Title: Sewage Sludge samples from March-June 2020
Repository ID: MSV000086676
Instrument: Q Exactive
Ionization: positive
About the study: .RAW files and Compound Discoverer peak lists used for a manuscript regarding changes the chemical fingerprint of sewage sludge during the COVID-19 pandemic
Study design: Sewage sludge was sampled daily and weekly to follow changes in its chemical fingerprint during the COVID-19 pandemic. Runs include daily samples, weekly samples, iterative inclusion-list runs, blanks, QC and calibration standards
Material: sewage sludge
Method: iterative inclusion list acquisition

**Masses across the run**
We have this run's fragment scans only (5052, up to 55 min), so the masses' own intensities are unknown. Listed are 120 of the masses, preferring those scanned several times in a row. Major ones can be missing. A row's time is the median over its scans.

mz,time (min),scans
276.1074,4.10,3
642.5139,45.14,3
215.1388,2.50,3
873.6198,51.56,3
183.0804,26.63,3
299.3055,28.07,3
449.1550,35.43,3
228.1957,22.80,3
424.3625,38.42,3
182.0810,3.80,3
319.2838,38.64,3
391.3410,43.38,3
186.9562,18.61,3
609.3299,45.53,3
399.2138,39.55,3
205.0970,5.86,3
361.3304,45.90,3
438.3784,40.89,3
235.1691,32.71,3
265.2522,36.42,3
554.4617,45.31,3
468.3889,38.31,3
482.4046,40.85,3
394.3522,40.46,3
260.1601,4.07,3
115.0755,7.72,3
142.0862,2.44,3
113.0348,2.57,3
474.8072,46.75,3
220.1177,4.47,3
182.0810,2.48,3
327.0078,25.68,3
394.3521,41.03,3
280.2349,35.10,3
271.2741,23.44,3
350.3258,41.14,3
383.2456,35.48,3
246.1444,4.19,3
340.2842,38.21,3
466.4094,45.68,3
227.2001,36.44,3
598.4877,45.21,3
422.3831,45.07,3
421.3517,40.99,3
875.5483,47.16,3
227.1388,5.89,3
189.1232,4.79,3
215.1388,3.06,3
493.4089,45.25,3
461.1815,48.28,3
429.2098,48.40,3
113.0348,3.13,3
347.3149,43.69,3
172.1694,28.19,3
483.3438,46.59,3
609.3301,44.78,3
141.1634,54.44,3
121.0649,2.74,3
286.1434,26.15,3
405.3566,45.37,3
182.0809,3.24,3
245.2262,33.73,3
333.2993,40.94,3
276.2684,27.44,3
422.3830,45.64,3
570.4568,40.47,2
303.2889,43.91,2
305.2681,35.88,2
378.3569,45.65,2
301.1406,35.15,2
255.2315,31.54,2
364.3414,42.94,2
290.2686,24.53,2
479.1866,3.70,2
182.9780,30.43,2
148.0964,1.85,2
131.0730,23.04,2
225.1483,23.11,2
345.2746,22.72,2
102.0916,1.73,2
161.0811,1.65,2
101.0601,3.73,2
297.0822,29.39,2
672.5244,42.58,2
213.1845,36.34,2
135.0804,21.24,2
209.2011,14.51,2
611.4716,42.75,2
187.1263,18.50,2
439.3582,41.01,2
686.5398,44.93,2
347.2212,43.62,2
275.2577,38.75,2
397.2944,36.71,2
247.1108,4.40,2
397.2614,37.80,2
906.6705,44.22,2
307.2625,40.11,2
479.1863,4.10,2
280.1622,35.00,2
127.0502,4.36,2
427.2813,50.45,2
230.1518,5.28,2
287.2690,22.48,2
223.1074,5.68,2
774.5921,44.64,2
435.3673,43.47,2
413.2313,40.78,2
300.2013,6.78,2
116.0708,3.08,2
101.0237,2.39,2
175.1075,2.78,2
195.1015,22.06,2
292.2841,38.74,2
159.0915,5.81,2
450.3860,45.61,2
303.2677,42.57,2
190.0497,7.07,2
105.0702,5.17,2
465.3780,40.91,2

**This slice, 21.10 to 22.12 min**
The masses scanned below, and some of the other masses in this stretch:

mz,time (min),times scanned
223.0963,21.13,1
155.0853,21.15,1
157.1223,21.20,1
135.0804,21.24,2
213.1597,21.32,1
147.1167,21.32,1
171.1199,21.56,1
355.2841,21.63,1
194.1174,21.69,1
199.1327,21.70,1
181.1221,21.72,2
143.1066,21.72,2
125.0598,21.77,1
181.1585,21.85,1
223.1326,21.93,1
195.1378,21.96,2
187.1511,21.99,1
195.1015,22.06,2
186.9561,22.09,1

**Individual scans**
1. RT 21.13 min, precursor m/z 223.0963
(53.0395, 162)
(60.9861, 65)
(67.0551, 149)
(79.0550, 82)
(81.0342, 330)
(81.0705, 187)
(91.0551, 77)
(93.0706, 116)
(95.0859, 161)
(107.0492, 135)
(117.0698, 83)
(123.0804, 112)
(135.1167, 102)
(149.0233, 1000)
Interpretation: C12H15O4+; most likely C12H14O4 as [M+H]+. No structure assigned. (p = 0.95).
Ranked candidates for C12H14O4 [M+H]+: bis(prop-2-enyl) (2E,4E)-hexa-2,4-dienedioate, C=CCOC(=O)C=CC=CC(=O)OCC=C, p=6%; C=C(C)CC(O)c1cc(C(=O)O)ccc1O, p=4%; something else, p=90%

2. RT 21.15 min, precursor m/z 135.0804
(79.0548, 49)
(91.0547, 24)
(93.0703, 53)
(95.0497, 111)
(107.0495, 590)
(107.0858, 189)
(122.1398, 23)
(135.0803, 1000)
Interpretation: Ion formula C9H11O+; adduct and structure open. (p = 1.00)

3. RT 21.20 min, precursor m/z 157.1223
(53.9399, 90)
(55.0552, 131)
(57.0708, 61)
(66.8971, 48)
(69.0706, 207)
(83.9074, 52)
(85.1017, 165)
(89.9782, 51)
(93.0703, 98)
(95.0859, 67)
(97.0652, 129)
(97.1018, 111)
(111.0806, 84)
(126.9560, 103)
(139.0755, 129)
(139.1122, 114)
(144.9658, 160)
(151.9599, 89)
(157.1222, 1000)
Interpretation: Assigned ions: 97.0652 C6H9O+, 85.1017 C6H13+, 69.0706 C5H9+, 55.0552 C4H7+. Ion formula C9H17O2+; adduct and structure open. (p = 1.00).
Ranked candidates for C9H16O2 [M+H]+: Allyl hexanoate, C=CCOC(=O)CCCCC, p=23%; 3-Heptenyl acetate, CCCC=CCCOC(C)=O, p=15%; 2-Methyl-2-butenyl butyrate, CC=C(C)COC(=O)CCC, p=7%; something else, p=55%

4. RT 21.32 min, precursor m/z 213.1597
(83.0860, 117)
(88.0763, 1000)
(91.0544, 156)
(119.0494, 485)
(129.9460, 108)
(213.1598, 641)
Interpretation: C11H21N2O2+; most likely C11H20N2O2 as [M+H]+. No structure assigned. (p = 0.90)

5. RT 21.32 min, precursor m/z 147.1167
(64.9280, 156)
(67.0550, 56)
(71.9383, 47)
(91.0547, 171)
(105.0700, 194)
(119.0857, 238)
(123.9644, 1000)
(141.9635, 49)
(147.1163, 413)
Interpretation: Tentative composition C11H15+. Some main peaks are unassigned, so the spectrum may be mixed.

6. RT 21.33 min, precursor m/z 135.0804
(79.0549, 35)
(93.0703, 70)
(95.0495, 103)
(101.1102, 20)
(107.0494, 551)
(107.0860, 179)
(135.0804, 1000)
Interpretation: Ion formula C9H11O+; adduct and structure open. (p = 1.00)

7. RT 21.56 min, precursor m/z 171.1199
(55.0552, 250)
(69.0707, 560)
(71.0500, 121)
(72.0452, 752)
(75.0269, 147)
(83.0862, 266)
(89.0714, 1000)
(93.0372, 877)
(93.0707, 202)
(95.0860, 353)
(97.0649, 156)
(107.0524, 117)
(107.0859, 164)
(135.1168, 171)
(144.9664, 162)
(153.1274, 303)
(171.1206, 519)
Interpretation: Fragments: 95.0860 C7H11+, 69.0707 C5H9+. Ion formula C10H19S+; adduct and structure open.

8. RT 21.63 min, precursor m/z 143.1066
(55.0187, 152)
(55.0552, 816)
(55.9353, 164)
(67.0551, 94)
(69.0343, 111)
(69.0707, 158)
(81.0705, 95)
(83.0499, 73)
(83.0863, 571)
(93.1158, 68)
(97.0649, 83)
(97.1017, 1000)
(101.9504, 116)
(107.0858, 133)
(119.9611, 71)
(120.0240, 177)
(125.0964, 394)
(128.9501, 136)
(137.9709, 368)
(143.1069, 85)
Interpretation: Tentatively gamma-Octanolactone, CCCCC1CCC(=O)O1 (C8H14O2, [M+H]+). (p = 0.51).
Ranked candidates for C8H14O2 [M+H]+: gamma-Octanolactone, CCCCC1CCC(=O)O1, p=51%; CCCC1CCCC(=O)O1, p=17%; something else, p=32%

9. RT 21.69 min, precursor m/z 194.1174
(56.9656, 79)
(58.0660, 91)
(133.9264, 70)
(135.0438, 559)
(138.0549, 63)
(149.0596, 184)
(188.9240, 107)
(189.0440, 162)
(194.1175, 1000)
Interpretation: Fragments: 149.0596 C9H9O2+, 138.0549 C7H8NO2+, 135.0438 C8H7O2+, 58.0660 C3H8N+. Ion formula C11H16NO2+; adduct and structure open. (p = 0.99).
Ranked candidates for C11H15NO2 [M+H]+: 3,4-Methylenedioxy-N-methylamphetamine (MDMA), CNC(C)Cc1ccc2c(c1)OCO2, p=40%; 1,3-Benzodioxolylbutanamine, CCC(N)Cc1ccc2c(c1)OCO2, p=7%; Lobivine, CN(C)CCc1ccc2c(c1)OCO2, p=6%; 3,4-Methylenedioxyphentermine, CC(C)(N)Cc1ccc2c(c1)OCO2, p=4%; something else, p=43%

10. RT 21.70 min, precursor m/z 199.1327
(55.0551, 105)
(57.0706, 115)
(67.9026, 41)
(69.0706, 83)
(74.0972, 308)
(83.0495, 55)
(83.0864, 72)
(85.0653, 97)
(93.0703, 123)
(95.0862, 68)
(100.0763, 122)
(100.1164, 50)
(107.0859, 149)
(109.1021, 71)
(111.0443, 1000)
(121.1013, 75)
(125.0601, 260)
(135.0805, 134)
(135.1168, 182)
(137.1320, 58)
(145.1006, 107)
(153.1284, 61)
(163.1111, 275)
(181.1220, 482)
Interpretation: C11H19O3+; most likely C11H18O3 as [M+H]+. No structure assigned. (p = 0.96)

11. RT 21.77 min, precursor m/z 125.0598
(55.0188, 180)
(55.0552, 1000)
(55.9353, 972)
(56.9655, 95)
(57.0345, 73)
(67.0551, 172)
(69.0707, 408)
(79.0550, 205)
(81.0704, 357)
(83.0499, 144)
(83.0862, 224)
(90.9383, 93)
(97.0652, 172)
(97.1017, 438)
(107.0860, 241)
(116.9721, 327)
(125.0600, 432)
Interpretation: Tentative composition C7H9O2+. (p = 0.52)

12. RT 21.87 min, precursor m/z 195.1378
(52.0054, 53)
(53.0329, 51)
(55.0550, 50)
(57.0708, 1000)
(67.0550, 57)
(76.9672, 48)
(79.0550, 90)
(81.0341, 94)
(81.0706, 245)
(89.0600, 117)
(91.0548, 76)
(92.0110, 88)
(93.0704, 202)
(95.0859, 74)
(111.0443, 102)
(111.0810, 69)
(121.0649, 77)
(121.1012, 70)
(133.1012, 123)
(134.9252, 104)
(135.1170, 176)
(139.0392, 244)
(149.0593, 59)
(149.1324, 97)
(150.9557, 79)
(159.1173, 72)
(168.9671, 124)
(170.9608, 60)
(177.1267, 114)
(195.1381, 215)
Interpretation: C12H19O2+; most likely C12H18O2 as [M+H]+. No structure assigned. (p = 0.93)

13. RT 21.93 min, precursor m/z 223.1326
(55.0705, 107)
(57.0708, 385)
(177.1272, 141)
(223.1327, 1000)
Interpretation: C13H19O3+; most likely C13H18O3 as [M+H]+. No structure assigned. (p = 0.93).
Ranked candidates for C13H18O3 [M+H]+: 2-(4-tert-butylphenoxy)propanoic acid, CC(Oc1ccc(C(C)(C)C)cc1)C(=O)O, p=33%; something else, p=67%

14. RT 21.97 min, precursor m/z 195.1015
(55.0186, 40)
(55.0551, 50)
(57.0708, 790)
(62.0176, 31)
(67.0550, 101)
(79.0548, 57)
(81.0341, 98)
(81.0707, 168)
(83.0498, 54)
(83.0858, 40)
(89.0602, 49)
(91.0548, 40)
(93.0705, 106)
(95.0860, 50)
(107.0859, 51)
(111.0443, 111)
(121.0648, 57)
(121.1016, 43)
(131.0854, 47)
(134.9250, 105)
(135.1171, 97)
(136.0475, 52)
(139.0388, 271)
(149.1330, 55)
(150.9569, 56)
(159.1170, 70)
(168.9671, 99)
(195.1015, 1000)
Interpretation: C11H15O3+; most likely C11H14O3 as [M+H]+. No structure assigned. (p = 0.89)

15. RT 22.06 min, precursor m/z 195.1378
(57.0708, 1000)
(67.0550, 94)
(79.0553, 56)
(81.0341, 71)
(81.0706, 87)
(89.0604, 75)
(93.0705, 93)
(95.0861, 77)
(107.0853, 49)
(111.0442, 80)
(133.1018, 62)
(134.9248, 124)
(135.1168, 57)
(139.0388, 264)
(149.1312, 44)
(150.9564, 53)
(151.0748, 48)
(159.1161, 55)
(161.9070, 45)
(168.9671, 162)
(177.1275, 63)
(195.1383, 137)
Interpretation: C12H19O2+; most likely C12H18O2 as [M+H]+. No structure assigned. (p = 0.95)

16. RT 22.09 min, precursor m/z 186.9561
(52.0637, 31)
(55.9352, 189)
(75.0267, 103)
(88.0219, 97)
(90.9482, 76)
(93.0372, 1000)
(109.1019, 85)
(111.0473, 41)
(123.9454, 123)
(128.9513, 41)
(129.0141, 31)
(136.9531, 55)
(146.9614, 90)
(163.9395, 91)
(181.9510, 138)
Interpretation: Reads as inorganic or metal-containing ion. A better scan would help confirm this. (p = 0.78)

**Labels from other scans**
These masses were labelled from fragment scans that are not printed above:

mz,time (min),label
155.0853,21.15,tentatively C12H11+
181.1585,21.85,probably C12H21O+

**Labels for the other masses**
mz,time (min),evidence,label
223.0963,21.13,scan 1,probably C12H14O4 [M+H]+
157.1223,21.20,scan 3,C9H17O2+
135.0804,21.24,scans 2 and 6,C9H11O+
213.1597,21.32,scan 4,probably C11H20N2O2 [M+H]+
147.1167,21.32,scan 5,tentatively C11H15+ (the spectrum may be mixed)
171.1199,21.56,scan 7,probably C10H19S+
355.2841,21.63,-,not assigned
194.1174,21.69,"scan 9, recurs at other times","C11H16NO2+ (perhaps background, or a peak's tail)"
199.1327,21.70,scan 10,probably C11H18O3 [M+H]+
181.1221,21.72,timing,probably [M+H-H2O]+ of the molecule that gives 199.1327 (C11H18O3)
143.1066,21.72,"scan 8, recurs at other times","tentatively gamma-Octanolactone, C8H14O2 [M+H]+ (perhaps background, or a peak's tail)"
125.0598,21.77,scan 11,tentatively C7H9O2+
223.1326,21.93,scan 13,probably C13H18O3 [M+H]+
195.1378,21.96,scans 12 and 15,probably C12H18O2 [M+H]+
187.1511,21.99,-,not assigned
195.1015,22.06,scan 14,probably C11H14O3 [M+H]+
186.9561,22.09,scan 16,probably an inorganic or metal-containing ion

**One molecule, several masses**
- At 21.70 min, 2 masses probably come from one molecule, C11H18O3: 199.1327 [M+H]+ and 181.1221 [M+H-H2O]+.